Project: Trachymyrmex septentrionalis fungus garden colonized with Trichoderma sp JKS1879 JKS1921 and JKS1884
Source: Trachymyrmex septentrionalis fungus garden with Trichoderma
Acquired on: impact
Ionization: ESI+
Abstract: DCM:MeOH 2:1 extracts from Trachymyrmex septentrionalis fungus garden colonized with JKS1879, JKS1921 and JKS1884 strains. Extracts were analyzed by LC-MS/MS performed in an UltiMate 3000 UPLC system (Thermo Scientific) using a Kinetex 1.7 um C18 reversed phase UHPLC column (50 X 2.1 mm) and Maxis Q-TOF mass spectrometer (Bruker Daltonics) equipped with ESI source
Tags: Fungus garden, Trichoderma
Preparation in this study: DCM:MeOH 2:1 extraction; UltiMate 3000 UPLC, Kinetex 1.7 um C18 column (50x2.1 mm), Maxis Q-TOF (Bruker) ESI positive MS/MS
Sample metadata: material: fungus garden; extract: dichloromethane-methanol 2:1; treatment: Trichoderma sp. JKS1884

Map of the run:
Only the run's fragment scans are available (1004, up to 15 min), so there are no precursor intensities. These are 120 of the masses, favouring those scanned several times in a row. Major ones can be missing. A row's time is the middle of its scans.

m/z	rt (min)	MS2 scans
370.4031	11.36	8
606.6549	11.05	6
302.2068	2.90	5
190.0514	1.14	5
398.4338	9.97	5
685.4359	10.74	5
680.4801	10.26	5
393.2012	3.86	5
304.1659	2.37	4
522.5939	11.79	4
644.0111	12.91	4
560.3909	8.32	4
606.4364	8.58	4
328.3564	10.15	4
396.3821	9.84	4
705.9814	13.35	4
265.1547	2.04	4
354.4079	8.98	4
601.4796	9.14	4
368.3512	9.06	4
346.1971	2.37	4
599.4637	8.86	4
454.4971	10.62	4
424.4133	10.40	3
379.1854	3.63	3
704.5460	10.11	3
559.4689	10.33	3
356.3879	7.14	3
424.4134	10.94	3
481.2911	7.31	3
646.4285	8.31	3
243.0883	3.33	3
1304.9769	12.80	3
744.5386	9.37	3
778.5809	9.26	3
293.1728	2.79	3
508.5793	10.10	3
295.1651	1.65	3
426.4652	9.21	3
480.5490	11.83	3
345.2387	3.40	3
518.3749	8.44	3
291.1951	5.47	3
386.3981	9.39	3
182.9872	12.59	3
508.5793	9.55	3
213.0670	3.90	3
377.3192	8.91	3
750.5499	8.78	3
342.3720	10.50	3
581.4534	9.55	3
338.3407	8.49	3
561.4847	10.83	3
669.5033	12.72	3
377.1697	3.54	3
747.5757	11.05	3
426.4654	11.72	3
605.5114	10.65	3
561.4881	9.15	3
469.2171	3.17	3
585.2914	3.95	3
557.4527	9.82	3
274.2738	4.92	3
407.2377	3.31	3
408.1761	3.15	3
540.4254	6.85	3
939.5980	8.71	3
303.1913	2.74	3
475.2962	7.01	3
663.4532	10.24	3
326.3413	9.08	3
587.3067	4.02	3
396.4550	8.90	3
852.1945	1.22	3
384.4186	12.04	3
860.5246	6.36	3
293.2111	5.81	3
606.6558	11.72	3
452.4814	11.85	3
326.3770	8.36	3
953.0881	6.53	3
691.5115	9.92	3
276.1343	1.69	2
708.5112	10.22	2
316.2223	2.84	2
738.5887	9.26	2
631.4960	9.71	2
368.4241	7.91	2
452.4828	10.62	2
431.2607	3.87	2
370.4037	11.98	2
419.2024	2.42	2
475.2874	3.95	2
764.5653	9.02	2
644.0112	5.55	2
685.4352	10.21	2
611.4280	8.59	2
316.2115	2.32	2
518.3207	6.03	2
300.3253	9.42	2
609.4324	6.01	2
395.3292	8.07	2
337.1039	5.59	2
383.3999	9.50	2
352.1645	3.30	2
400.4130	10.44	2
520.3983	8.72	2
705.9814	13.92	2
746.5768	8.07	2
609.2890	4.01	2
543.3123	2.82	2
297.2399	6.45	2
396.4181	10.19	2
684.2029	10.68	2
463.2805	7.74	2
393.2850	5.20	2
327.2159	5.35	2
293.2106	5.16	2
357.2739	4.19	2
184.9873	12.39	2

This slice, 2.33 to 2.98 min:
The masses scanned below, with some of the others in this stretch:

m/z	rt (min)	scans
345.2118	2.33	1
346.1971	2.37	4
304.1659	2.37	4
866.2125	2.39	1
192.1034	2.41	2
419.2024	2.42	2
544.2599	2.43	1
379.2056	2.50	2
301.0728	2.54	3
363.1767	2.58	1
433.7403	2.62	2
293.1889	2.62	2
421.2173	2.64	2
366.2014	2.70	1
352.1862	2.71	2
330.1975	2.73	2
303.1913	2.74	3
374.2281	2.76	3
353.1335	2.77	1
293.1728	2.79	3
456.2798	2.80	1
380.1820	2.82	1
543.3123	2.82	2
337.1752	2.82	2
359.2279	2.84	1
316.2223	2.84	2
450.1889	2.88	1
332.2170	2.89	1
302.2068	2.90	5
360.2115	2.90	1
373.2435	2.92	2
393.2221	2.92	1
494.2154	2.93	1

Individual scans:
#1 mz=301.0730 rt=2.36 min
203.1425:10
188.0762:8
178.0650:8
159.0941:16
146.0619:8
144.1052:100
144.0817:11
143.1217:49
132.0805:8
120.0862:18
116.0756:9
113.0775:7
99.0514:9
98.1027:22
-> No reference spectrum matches. No confident formula. By mass alone: 144.0817 C10H10N+.

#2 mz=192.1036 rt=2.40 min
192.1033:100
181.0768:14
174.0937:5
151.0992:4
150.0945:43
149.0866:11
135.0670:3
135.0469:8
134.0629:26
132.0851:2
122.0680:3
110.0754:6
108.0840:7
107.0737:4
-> The ion is C11H14NO2+.

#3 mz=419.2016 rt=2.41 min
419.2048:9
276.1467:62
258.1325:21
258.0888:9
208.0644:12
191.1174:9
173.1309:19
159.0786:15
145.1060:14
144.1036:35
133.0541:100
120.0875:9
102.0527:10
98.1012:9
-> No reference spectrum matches. No confident formula. By mass alone: 144.1036 C7H14NO2+.

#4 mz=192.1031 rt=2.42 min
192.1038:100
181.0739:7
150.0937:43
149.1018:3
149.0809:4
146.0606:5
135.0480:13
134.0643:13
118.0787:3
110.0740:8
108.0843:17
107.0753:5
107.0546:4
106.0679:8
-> Ion formula probably C11H14NO2+. This scan alone may not settle the call.

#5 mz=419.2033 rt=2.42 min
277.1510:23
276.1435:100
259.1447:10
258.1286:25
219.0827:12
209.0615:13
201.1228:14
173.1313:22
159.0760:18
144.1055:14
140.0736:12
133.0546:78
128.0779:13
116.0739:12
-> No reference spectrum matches. No confident formula.

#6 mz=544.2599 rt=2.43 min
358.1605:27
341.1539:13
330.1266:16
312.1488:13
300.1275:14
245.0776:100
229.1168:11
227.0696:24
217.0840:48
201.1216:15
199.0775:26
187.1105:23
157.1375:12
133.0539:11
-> Ion formula probably C23H38N5O10+.
Peak assignments: 133.0539 C8H7NO+• | 187.1105 C11H13N3+• | 199.0775 C13H11O2+ | 217.0840 C8H13N2O5+ | 227.0696 C12H9N3O2+• | 229.1168 C5H17N4O6+ | 245.0776 C9H13N2O6+ | 330.1266 C8H20N5O9+

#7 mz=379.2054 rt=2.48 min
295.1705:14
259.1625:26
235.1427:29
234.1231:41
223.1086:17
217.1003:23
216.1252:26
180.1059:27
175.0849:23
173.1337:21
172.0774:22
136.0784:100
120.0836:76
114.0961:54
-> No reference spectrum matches. No confident formula. By mass alone: 173.1337 C13H17+.

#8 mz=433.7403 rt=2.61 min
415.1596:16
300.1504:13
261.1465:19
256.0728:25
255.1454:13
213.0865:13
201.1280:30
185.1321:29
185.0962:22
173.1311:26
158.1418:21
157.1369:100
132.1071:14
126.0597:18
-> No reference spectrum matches. No confident formula.

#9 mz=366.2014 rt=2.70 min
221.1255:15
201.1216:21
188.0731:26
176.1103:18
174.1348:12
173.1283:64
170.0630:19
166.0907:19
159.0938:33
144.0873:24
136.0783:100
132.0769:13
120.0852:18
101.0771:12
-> Ion formula probably C18H28N3O5+.

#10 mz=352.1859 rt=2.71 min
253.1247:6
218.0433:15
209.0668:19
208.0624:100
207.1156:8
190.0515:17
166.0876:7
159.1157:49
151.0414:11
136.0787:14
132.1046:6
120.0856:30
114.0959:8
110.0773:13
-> Likely formula C17H25N3O5 ([M+H]+, ion C17H26N3O5+).

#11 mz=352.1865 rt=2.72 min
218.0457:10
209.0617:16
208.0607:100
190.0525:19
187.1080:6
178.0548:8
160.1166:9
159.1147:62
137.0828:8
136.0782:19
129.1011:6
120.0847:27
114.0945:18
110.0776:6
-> Likely formula C17H25N3O5 ([M+H]+, ion C17H26N3O5+).
Peak assignments: 159.1147 C7H15N2O2+ | 187.1080 C8H15N2O3+ | 208.0607 C10H10NO4+

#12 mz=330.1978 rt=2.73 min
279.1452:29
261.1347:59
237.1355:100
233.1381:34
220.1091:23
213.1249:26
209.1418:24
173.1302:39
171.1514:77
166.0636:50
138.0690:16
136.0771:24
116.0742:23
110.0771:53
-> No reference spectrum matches. No confident formula. By mass alone: 171.1514 C9H19N2O+, 136.0771 C8H10NO+.

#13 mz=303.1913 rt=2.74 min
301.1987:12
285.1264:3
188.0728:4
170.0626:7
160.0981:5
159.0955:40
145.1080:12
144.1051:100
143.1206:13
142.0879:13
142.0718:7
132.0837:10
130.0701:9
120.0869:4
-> Ion formula probably C14H27N2O5+. This scan alone may not settle the call. Some main peaks are unassigned, so the spectrum may be mixed.

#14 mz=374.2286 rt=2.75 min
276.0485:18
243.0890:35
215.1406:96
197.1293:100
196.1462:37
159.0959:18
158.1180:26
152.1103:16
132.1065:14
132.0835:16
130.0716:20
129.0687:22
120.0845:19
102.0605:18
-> Ion formula probably C17H32N3O6+. This scan alone may not settle the call.
Peak assignments: 158.1180 C8H16NO2+ | 196.1462 C10H18N3O+ | 197.1293 C10H17N2O2+ | 215.1406 C10H19N2O3+ | 243.0890 C11H15O6+

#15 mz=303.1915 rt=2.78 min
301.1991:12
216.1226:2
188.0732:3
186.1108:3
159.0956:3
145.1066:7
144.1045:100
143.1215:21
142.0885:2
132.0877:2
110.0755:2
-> Ion formula probably C14H27N2O5+. Some main peaks are unassigned, so the spectrum may be mixed.

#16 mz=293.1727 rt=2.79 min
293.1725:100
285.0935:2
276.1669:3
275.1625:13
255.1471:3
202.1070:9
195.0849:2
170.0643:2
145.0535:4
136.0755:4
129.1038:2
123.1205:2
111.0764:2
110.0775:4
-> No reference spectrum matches. No confident formula. By mass alone: 129.1038 C6H13N2O+.

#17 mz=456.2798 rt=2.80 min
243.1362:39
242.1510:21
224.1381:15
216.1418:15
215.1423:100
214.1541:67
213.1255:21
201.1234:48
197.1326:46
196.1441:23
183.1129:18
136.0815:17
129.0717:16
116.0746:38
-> Ion formula probably C21H38N5O6+. This spectrum alone may not be enough to confirm it.
Peak assignments: 129.0717 C10H9+ | 183.1129 C9H15N2O2+ | 196.1441 C10H18N3O+ | 197.1326 C15H17+ | 201.1234 C9H17N2O3+ | 213.1255 C10H17N2O3+ | 215.1423 C13H17N3+• | 242.1510 C11H20N3O3+ | 243.1362 C11H19N2O4+
Possible structures for C21H37N5O6 [M+H]+ (probability): Gln-Leu-Val-Pro, CC(C)CC(NC(=O)C(N)CCC(N)=O)C(=O)NC(C(=O)N1CCCC1C(=O)O)C(C)C 12% | none of these 88%

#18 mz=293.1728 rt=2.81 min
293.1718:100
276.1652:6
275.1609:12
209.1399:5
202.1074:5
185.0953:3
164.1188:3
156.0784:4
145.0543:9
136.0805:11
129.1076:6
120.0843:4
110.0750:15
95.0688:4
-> Ion formula probably C15H26NaO4+. This scan alone may not settle the call.

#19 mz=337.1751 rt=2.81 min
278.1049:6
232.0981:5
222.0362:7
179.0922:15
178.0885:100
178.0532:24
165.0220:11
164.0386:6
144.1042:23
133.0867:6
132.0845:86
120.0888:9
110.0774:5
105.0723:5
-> Likely formula C17H24N2O5 ([M+H]+, ion C17H25N2O5+). Class: Carboxylic acids and derivatives.
Peak assignments: 178.0885 C10H12NO2+ | 232.0981 C13H14NO3+ | 278.1049 C14H16NO5+ (loss of C3H9N)
Possible structures for C17H24N2O5 [M+H]+ (probability): CC(C)CC(NC(=O)C(Cc1ccccc1)NCC(=O)O)C(=O)O 49% | CC(C)CC(NC(=O)CNC(Cc1ccccc1)C(=O)O)C(=O)O (in silico) 5% | none of these 46%

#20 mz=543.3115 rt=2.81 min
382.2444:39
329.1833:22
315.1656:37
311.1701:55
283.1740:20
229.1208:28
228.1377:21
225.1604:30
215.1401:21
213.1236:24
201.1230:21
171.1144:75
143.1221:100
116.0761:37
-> Likely formula C24H42N6O8 ([M+H]+, ion C24H43N6O8+).
Peak assignments: 171.1144 C8H15N2O2+ | 213.1236 C10H17N2O3+ | 215.1401 C10H19N2O3+ | 225.1604 C12H21N2O2+ | 283.1740 C8H23N6O5+ | 329.1833 C14H25N4O5+

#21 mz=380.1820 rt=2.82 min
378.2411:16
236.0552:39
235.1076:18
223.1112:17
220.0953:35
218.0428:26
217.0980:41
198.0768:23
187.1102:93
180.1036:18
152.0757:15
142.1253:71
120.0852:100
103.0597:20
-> Ion formula probably C18H26N3O6+.
Peak assignments: 180.1036 C10H14NO2+ | 187.1102 C8H15N2O3+ | 198.0768 C9H12NO4+ | 217.0980 C12H13N2O2+ | 218.0428 C6H8N3O6+ | 223.1112 C16H15O+ | 235.1076 C12H15N2O3+ | 236.0552 C11H10NO5+

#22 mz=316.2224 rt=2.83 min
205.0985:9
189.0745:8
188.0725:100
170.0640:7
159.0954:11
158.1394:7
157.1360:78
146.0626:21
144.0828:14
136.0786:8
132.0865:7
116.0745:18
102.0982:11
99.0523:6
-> Ion formula probably C15H30N3O4+. This scan alone may not settle the call. Some main peaks are unassigned, so the spectrum may be mixed.

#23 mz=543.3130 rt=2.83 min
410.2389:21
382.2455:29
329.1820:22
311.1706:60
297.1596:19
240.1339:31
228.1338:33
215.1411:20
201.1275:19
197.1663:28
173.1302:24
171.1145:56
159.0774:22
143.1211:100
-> Likely formula C24H42N6O8 ([M+H]+, ion C24H43N6O8+).
Peak assignments: 159.0774 C6H11N2O3+ | 171.1145 C8H15N2O2+ | 173.1302 C8H17N2O2+ | 197.1663 C11H21N2O+ | 201.1275 C14H17O+ | 215.1411 C10H19N2O3+

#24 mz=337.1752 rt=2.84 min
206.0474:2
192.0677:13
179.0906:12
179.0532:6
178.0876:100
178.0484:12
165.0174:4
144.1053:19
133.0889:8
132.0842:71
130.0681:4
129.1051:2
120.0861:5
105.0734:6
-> Ion formula probably C17H25N2O5+. This scan alone may not settle the call.

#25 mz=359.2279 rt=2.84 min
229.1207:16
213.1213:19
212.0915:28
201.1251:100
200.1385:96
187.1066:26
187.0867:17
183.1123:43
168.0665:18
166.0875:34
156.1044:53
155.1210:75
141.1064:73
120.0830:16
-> The ion is C16H31N4O5+. This scan alone may not settle the call.

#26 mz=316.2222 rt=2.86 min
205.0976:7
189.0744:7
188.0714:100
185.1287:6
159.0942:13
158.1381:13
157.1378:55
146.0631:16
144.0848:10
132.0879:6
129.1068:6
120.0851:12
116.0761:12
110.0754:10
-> Ion formula probably C15H30N3O4+. This scan alone may not settle the call. Some main peaks are unassigned, so the spectrum may be mixed.

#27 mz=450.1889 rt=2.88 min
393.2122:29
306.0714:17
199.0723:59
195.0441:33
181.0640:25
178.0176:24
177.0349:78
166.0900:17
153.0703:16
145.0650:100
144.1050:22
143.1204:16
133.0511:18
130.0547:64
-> Likely formula C18H31N3O8S ([M+H]+, ion C18H32N3O8S+). Class: Carboxylic acids and derivatives.
Peak assignments: 133.0511 C5H9O4+ | 145.0650 C10H9O+ | 166.0900 C6H16NO2S+ | 178.0176 C5H8NO4S+ | 181.0640 C5H13N2O3S+ | 199.0723 C8H11N2O4+

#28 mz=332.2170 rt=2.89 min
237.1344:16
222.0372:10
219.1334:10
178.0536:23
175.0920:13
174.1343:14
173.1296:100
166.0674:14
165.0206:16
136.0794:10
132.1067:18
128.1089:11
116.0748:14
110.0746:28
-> The ion is C15H30N3O5+.

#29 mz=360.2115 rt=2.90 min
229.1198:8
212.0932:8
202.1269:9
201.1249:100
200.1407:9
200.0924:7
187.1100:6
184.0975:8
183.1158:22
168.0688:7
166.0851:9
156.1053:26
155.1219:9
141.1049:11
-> Likely formula C16H29N3O6 ([M+H]+, ion C16H30N3O6+).
Peak assignments: 184.0975 C9H14NO3+ | 187.1100 C8H15N2O3+ | 200.0924 C9H14NO4+ | 200.1407 C9H18N3O2+ | 201.1249 C9H17N2O3+ | 212.0932 C10H14NO4+ | 229.1198 C10H17N2O4+

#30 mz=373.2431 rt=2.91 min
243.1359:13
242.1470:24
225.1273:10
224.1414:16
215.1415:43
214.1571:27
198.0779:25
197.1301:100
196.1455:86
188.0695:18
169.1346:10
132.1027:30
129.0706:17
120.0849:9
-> Likely formula C17H32N4O5 ([M+H]+, ion C17H33N4O5+).
Peak assignments: 129.0706 C10H9+ | 132.1027 C6H14NO2+ | 169.1346 C9H17N2O+ | 196.1455 C10H18N3O+ | 197.1301 C10H17N2O2+ | 198.0779 C9H12NO4+ | 214.1571 C10H20N3O2+ | 215.1415 C10H19N2O3+ | 224.1414 C11H18N3O2+ | 243.1359 C11H19N2O4+

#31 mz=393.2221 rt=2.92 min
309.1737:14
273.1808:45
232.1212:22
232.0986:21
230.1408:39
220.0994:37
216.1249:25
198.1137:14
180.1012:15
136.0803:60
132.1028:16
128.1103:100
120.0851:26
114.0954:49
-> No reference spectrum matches. No confident formula.

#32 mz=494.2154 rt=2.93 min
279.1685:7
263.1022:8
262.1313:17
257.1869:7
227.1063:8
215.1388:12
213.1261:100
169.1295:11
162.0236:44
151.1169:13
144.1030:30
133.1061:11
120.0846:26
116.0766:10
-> Likely formula C20H35N3O9S ([M+H]+, ion C20H36N3O9S+). This scan alone may not settle the call.
Peak assignments: 120.0846 C5H14NS+ | 133.1061 C7H17S+ | 144.1030 C7H14NO2+ | 162.0236 C5H8NO3S+ | 213.1261 C10H17N2O3+ | 215.1388 C10H19N2O3+ | 257.1869 C13H25N2O3+ | 262.1313 C11H20NO6+

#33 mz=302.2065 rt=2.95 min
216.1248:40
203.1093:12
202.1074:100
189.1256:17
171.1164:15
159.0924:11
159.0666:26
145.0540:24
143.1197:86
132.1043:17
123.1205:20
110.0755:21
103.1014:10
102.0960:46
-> Likely formula C14H27N3O4 ([M+H]+, ion C14H28N3O4+). This scan alone may not settle the call.
Peak assignments: 143.1197 C7H15N2O+ | 145.0540 C9H7NO+• | 159.0666 C7H11O4+ | 159.0924 C10H11N2+ | 189.1256 C8H17N2O3+ | 202.1074 C9H16NO4+ | 216.1248 C10H18NO4+ (loss of C4H10N2)
Possible structures for C14H27N3O4 [M+H]+ (probability): Gly-Ile-Ile, CCC(C)C(NC(=O)C(NC(=O)CN)C(C)CC)C(=O)O 11% | Gly-Ile-Leu, CCC(C)C(NC(=O)CN)C(=O)NC(CC(C)C)C(=O)O 8% | Gly-Leu-Ile, CCC(C)C(NC(=O)C(CC(C)C)NC(=O)CN)C(=O)O 8% | Gly-Leu-Leu, CC(C)CC(NC(=O)C(CC(C)C)NC(=O)CN)C(=O)O 4% | Ala-Val-Ile, CCC(C)C(NC(=O)C(NC(=O)C(C)N)C(C)C)C(=O)O 3% | none of these 66%

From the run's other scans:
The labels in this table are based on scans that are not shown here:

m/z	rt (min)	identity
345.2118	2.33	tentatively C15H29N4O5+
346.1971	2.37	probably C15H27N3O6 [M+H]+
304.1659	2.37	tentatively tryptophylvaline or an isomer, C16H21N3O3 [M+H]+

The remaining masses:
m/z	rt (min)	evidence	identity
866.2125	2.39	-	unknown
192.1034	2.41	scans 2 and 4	probably C11H14NO2+
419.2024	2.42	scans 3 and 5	unknown
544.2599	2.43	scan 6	tentatively C23H38N5O10+
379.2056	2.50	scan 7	unknown
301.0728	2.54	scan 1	unknown
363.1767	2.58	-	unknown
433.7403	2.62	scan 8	unknown
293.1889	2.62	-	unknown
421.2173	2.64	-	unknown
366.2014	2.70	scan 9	tentatively C18H28N3O5+
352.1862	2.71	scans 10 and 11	probably C17H25N3O5 [M+H]+
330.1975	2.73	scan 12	unknown
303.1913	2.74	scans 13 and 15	tentatively C14H27N2O5+ (the spectrum may be mixed)
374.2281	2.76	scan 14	tentatively C17H32N3O6+
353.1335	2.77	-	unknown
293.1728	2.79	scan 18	tentatively C15H26NaO4+
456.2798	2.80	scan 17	tentatively C21H38N5O6+
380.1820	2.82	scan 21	tentatively C18H26N3O6+
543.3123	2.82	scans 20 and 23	probably C24H42N6O8 [M+H]+
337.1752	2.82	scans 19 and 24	probably C17H24N2O5 [M+H]+
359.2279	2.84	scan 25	probably C16H31N4O5+
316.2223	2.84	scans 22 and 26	tentatively C15H30N3O4+ (the spectrum may be mixed)
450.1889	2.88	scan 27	probably C18H31N3O8S [M+H]+
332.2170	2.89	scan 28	probably C15H30N3O5+
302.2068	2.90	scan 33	probably C14H27N3O4 [M+H]+
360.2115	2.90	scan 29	probably C16H29N3O6 [M+H]+
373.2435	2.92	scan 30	probably C17H32N4O5 [M+H]+
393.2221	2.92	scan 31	unknown
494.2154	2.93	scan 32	probably C20H35N3O9S [M+H]+